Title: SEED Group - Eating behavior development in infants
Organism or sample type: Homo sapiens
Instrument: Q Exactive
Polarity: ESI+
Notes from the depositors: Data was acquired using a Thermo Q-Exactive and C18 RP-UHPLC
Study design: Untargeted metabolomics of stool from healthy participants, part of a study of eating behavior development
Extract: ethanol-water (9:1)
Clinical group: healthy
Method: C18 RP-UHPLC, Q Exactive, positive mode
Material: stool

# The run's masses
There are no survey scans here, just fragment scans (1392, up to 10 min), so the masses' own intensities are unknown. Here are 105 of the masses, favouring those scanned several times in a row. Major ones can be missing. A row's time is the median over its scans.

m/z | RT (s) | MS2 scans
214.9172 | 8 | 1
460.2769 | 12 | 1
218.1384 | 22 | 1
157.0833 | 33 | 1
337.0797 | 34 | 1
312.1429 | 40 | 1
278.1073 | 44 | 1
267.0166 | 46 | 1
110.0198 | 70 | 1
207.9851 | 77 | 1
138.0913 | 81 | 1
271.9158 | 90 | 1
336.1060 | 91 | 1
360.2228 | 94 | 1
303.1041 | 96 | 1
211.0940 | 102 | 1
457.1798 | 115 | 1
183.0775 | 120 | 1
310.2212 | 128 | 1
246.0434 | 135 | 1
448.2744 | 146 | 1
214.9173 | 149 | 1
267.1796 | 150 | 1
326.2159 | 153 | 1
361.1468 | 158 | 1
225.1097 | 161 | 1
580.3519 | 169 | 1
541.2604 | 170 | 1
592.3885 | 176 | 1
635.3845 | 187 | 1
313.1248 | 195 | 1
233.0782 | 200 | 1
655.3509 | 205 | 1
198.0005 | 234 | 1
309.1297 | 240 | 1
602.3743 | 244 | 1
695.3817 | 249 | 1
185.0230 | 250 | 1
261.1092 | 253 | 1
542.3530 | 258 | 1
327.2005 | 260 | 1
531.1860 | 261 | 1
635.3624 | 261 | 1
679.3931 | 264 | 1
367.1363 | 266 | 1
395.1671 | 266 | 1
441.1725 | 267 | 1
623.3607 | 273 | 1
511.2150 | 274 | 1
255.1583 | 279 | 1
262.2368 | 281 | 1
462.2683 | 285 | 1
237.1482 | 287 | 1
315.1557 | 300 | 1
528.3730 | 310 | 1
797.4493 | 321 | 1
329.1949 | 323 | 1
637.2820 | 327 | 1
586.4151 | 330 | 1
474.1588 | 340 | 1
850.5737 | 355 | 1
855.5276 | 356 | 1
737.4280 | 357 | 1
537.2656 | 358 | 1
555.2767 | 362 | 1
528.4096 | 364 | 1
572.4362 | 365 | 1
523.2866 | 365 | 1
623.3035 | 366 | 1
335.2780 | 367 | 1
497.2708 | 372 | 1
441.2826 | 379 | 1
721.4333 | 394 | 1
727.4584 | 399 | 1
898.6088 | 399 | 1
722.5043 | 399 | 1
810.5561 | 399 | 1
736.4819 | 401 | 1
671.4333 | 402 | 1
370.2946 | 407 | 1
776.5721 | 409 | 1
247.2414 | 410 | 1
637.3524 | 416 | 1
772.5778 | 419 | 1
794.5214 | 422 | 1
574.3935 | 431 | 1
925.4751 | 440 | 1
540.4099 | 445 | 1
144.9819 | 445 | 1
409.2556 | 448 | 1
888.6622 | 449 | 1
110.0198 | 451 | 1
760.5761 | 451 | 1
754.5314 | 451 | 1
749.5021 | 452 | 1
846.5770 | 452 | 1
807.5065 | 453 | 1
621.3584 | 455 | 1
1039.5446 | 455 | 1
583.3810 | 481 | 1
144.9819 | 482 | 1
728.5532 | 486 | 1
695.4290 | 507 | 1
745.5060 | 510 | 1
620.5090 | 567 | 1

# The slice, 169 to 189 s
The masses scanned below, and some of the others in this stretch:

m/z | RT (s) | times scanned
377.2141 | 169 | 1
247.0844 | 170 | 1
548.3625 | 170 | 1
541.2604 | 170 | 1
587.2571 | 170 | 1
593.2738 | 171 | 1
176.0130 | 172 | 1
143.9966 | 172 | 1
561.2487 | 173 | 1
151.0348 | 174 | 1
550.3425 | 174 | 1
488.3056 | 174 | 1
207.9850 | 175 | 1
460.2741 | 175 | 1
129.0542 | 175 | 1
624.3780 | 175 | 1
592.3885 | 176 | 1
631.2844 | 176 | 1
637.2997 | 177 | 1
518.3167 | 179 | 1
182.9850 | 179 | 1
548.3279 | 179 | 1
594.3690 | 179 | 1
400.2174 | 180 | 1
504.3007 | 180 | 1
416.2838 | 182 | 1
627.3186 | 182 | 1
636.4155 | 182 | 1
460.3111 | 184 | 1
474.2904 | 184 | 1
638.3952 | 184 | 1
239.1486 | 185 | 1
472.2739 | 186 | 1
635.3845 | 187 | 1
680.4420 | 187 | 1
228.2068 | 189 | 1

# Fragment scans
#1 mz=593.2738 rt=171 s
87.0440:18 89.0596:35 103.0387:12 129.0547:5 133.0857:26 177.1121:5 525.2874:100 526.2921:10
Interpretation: By mass alone: 103.0387 C4H7O3+, 89.0596 C4H9O2+, 87.0440 C4H7O2+. Commonly read as 89.0596 (polyethylene glycol unit), though other structures fit. No confident formula. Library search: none.

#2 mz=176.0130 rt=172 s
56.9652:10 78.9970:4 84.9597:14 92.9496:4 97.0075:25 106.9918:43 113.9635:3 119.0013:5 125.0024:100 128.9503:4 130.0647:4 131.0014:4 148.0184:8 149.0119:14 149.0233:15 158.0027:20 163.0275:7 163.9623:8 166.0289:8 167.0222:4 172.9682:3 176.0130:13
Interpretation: Probably not a sample metabolite as such: calcium adduct ion, CaC6H6N3O+. (p = 0.83)

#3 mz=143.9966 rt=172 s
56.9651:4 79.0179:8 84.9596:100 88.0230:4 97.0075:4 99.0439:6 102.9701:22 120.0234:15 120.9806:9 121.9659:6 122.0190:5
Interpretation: Likely inorganic or metal-containing ion. (p = 0.80)

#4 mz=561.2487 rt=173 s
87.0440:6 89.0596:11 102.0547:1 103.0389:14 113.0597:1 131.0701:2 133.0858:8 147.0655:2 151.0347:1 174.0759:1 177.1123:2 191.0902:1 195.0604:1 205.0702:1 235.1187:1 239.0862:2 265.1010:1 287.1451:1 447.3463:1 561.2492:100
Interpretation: By mass alone: 131.0701 C6H11O3+, 113.0597 C6H9O2+, 103.0389 C4H7O3+, 89.0596 C4H9O2+, 87.0440 C4H7O2+. Commonly read as 89.0596 (polyethylene glycol unit), though other structures fit. Tentative formulas, best first: C21H41N2O15+ 0.49. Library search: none.

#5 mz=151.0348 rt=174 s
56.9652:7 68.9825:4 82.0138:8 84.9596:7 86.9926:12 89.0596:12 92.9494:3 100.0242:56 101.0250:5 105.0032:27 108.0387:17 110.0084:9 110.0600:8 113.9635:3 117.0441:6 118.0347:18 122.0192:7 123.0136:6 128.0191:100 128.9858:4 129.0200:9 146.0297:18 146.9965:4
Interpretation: Probably not a sample metabolite as such: magnesium adduct ion, MgC5H7N2O2+. (p = 0.79)

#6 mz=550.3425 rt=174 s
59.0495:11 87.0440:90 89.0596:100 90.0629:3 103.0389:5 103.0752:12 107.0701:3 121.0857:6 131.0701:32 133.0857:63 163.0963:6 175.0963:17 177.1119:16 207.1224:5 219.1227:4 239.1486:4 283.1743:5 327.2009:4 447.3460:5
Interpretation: Ion C23H52NO13+, likely [M+NH4]+ of C23H48O13; structure open. (p = 0.88).
Peak formulas, by exact mass: 59.0495 = C3H7O+; 87.0440 = C4H7O2+; 89.0596 = C4H9O2+; 103.0389 = C4H7O3+; 103.0752 = C5H11O2+; 121.0857 = C5H13O3+; 131.0701 = C6H11O3+; 163.0963 = C7H15O4+; 175.0963 = C8H15O4+; 177.1119 = C8H17O4+; 207.1224 = C9H19O5+; 283.1743 = C12H27O7+; 327.2009 = C14H31O8+

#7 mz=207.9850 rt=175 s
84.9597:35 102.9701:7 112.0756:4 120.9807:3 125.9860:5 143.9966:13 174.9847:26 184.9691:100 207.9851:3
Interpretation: Likely inorganic or metal-containing ion. (p = 0.80)

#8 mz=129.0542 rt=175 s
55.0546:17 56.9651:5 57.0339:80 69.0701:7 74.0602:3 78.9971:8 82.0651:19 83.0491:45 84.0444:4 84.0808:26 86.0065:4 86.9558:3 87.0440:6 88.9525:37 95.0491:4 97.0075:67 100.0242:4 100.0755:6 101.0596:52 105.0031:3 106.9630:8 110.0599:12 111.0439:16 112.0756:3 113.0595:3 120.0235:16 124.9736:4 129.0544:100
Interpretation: Neutral losses: H2O to 111.0439, CO to 101.0596, CH2O2 to 83.0491, C2H2O3 to 55.0546. By mass alone: 111.0439 C6H7O2+, 101.0596 C5H9O2+, 87.0440 C4H7O2+, 84.0444 C4H6NO+, 83.0491 C5H7O+, 69.0701 C5H9+, 57.0339 C3H5O+, 55.0546 C4H7+. No confident formula. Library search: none.

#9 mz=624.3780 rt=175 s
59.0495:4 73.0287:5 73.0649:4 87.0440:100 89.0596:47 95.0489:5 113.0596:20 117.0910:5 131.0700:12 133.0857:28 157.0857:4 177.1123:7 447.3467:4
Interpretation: By mass alone: 131.0700 C6H11O3+, 113.0596 C6H9O2+, 89.0596 C4H9O2+, 87.0440 C4H7O2+, 73.0287 C3H5O2+. Commonly read as 89.0596 (polyethylene glycol unit), though other structures fit. No confident formula. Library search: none.

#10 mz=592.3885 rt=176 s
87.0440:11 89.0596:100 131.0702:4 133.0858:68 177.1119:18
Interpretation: Ion C26H58NO13+, likely [M+NH4]+ of C26H54O13; structure open. (p = 0.77). Likely class: Organooxygen compounds.
Structure candidates for C26H54O13 [M+NH4]+, most likely first: 0.43 CCOCCOCCOCCOCCOCCOCCOCCOCCOCCOCCOCCOCCO; 0.05 OCCOCCOCCOCCOCCOCCCCOCCOCCOCCOCCOCCOCCO; 0.52 something else
Peak formulas, by exact mass: 87.0440 = C4H7O2+; 89.0596 = C4H9O2+; 177.1119 = C8H17O4+

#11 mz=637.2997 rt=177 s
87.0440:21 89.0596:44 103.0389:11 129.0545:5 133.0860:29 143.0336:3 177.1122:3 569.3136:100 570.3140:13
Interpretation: By mass alone: 103.0389 C4H7O3+, 89.0596 C4H9O2+, 87.0440 C4H7O2+. Commonly read as 89.0596 (polyethylene glycol unit), though other structures fit. No confident formula. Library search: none.

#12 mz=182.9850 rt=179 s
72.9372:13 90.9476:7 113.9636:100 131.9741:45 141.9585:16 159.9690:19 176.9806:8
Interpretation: Likely inorganic or metal-containing ion. (p = 0.80)

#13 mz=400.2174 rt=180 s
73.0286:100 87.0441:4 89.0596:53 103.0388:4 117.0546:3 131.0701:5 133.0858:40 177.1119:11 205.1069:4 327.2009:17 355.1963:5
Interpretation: Best ion formula, uncertain: C16H34NO10+. (p = 0.65).
Structure candidates for C16H30O10 [M+NH4]+, most likely first: 0.38 O=C(O)CCOCCOCCOCCOCCOCCOCCC(=O)O; 0.03 O=COCCOCCOCCOCCOCCOCCOCCOC=O (in silico); 0.59 something else
Peak formulas, by exact mass: 73.0286 = C3H5O2+; 87.0441 = C4H7O2+; 89.0596 = C4H9O2+; 103.0388 = C4H7O3+; 131.0701 = C6H11O3+; 177.1119 = C8H17O4+; 327.2009 = C14H31O8+ (loss of C2H3NO2); 355.1963 = C15H31O9+ (loss of CH3NO)

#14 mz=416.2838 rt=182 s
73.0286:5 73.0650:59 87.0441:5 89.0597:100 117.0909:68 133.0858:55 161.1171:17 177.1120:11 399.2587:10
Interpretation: [M+NH4]+ of C18H38O9, probably 3,6,9,12,15,18,21,24-octaoxahexacosan-1-ol, CCOCCOCCOCCOCCOCCOCCOCCOCCO. (p = 0.74). Likely class: Organooxygen compounds.
Structure candidates for C18H38O9 [M+NH4]+, most likely first: 0.74 3,6,9,12,15,18,21,24-octaoxahexacosan-1-ol, CCOCCOCCOCCOCCOCCOCCOCCOCCO; 0.26 something else
Peak formulas, by exact mass: 73.0286 = C3H5O2+; 73.0650 = C4H9O+ (piece *CCOCC); 87.0441 = C4H7O2+; 89.0597 = C4H9O2+; 117.0909 = C6H13O2+ (piece *CCOCCOCC); 161.1171 = C8H17O3+ (piece *CCOCCOCCOCC); 177.1120 = C8H17O4+; 399.2587 = C18H39O9+ (loss of NH3)

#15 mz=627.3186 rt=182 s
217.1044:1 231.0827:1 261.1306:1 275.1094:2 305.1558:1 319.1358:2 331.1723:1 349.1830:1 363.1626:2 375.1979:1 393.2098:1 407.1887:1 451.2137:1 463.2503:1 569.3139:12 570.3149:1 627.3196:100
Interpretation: Best ion formula, uncertain: C26H52NaO15+. This scan alone may not settle the call. (p = 0.70).
Peak formulas, by exact mass: 217.1044 = C8H18NaO5+; 231.0827 = C8H16NaO6+; 261.1306 = C10H22NaO6+; 275.1094 = C10H20NaO7+; 305.1558 = C12H26NaO7+; 319.1358 = C12H24NaO8+; 331.1723 = C14H28NaO7+; 349.1830 = C14H30NaO8+; 363.1626 = C14H28NaO9+; 375.1979 = C16H32NaO8+; 393.2098 = C16H34NaO9+; 407.1887 = C16H32NaO10+; 451.2137 = C18H36NaO11+; 463.2503 = C20H40NaO10+; 627.3196 = precursor

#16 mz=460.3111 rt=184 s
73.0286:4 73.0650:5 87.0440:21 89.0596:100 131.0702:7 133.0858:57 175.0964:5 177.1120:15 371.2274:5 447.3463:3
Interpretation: Ion C20H46NO10+, likely [M+NH4]+ of C20H42O10; structure open. (p = 0.87). Likely class: Organooxygen compounds.
Structure candidates for C20H42O10 [M+NH4]+, most likely first: 0.49 PEG-10EO, CCOCCOCCOCCOCCOCCOCCOCCOCCOCCO; 0.51 something else
Peak formulas, by exact mass: 73.0650 = C4H9O+; 87.0440 = C4H7O2+; 89.0596 = C4H9O2+; 131.0702 = C6H11O3+; 175.0964 = C8H15O4+; 177.1120 = C8H17O4+; 371.2274 = C16H35O9+ (loss of C4H11NO)

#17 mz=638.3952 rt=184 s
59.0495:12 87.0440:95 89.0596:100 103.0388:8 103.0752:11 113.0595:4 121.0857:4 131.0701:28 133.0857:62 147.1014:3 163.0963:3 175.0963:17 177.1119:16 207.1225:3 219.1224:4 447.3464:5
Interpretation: Ion C27H60NO15+, likely [M+NH4]+ of C27H56O15; structure open. (p = 0.72).
Peak formulas, by exact mass: 59.0495 = C3H7O+; 87.0440 = C4H7O2+; 89.0596 = C4H9O2+; 103.0388 = C4H7O3+; 103.0752 = C5H11O2+; 113.0595 = C6H9O2+; 121.0857 = C5H13O3+; 131.0701 = C6H11O3+; 175.0963 = C8H15O4+; 177.1119 = C8H17O4+; 219.1224 = C10H19O5+

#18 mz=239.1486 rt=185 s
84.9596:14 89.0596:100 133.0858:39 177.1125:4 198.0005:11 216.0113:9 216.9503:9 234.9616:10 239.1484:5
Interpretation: [M+H]+ of C10H22O6, probably pentaethylene glycol, OCCOCCOCCOCCOCCO. (p = 0.87). Likely class: Organooxygen compounds.
Structure candidates for C10H22O6 [M+H]+, most likely first: 0.87 pentaethylene glycol, OCCOCCOCCOCCOCCO; 0.13 something else
Peak formulas, by exact mass: 89.0596 = C4H9O2+ (piece *CCOCCO); 239.1484 = precursor

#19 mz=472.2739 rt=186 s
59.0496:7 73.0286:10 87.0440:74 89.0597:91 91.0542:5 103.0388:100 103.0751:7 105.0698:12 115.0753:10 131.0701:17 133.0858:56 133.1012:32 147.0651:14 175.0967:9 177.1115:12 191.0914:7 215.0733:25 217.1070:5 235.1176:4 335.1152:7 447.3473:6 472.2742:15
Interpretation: Ion C20H42NO11+, likely [M+NH4]+ of C20H38O11; structure open. (p = 0.85).
Structure candidates for C20H38O11 [M+NH4]+, most likely first: 0.15 O=C1COCCOCCOCCOCCOCCOCCOCCOCCOCCO1 (in silico); 0.03 C=COCCOCCOCCOCCOCCOCCOCCOCCOCC(=O)O; 0.82 something else
Peak formulas, by exact mass: 59.0496 = C3H7O+; 73.0286 = C3H5O2+; 87.0440 = C4H7O2+; 89.0597 = C4H9O2+; 91.0542 = C7H7+; 103.0388 = C4H7O3+; 103.0751 = C5H11O2+; 105.0698 = C8H9+; 115.0753 = C6H11O2+; 131.0701 = C6H11O3+; 147.0651 = C6H11O4+; 175.0967 = C8H15O4+; 177.1115 = C8H17O4+; 191.0914 = C8H15O5+; 217.1070 = C10H17O5+; 235.1176 = C10H19O6+; 472.2742 = precursor

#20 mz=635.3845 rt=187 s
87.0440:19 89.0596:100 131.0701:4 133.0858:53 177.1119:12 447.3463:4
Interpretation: [M+H]+ of C28H58O15, probably HO-PEG14-OH, OCCOCCOCCOCCOCCOCCOCCOCCOCCOCCOCCOCCOCCOCCO. (p = 0.83). Likely class: Organooxygen compounds.
Structure candidates for C28H58O15 [M+H]+, most likely first: 0.83 HO-PEG14-OH, OCCOCCOCCOCCOCCOCCOCCOCCOCCOCCOCCOCCOCCOCCO; 0.17 something else
Peak formulas, by exact mass: 87.0440 = C4H7O2+; 89.0596 = C4H9O2+ (piece *CCOCCO); 131.0701 = C6H11O3+; 177.1119 = C8H17O4+ (piece *CCOCCOCCOCCO)

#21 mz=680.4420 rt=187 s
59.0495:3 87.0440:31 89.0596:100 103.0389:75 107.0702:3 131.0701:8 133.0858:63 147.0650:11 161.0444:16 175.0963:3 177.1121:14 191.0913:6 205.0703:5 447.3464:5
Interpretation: [M+NH4]+ of C30H62O15; a weak lead is OCCOCCOCCOCCOCCOCCOCCCCOCCOCCOCCOCCOCCOCCOCCO or something close to it. (p = 0.51). Likely class: Organooxygen compounds.
Peak formulas, by exact mass: 87.0440 = C4H7O2+; 89.0596 = C4H9O2+; 103.0389 = C4H7O3+; 131.0701 = C6H11O3+; 147.0650 = C6H11O4+; 161.0444 = C6H9O5+; 177.1121 = C8H17O4+; 191.0913 = C8H15O5+; 205.0703 = C8H13O6+

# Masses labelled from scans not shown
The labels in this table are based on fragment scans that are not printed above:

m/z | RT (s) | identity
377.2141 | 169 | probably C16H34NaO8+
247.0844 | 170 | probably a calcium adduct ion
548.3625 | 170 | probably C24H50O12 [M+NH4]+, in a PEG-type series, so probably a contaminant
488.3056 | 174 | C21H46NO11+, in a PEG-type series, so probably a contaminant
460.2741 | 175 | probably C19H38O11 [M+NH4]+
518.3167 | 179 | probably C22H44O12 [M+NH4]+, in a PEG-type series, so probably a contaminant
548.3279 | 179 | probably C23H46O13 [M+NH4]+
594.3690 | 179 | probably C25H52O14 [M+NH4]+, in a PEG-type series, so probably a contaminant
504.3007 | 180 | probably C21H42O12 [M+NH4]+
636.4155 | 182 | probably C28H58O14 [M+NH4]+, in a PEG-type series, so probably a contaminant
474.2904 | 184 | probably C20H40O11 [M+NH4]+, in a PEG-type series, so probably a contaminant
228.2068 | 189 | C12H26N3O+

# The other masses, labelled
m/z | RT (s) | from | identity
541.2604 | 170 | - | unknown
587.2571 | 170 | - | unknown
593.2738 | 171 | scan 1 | unknown
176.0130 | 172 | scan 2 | probably a calcium adduct ion
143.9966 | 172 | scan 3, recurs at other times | probably an inorganic or metal-containing ion (perhaps background, or a peak's tail)
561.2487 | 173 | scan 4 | unknown
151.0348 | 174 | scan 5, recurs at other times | probably a magnesium adduct ion (perhaps background, or a peak's tail)
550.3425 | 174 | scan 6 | probably C23H48O13 [M+NH4]+, in a PEG-type series, so probably a contaminant
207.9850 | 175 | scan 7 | probably an inorganic or metal-containing ion
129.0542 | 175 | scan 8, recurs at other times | unknown (perhaps background, or a peak's tail)
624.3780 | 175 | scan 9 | unknown
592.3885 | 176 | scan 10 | probably C26H54O13 [M+NH4]+, in a PEG-type series, so probably a contaminant
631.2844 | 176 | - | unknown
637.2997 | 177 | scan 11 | unknown
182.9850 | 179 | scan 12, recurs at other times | probably an inorganic or metal-containing ion (perhaps background, or a peak's tail)
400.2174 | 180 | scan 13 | tentatively C16H34NO10+
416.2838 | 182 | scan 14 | likely 3,6,9,12,15,18,21,24-octaoxahexacosan-1-ol, C18H38O9 [M+NH4]+, usually a lab contaminant
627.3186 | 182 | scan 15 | tentatively C26H52NaO15+
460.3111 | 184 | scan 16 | probably C20H42O10 [M+NH4]+, in a PEG-type series, so probably a contaminant
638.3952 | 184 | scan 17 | probably C27H56O15 [M+NH4]+, in a PEG-type series, so probably a contaminant
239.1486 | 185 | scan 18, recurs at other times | likely pentaethylene glycol, C10H22O6 [M+H]+, usually a lab contaminant (perhaps background, or a peak's tail)
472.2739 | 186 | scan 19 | probably C20H38O11 [M+NH4]+
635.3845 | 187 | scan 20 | likely HO-PEG14-OH, C28H58O15 [M+H]+, usually a lab contaminant
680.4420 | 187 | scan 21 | tentatively OCCOCCOCCOCCOCCOCCOCCCCOCCOCCOCCOCCOCCOCCOCCO or an isomer, C30H62O15 [M+NH4]+, usually a lab contaminant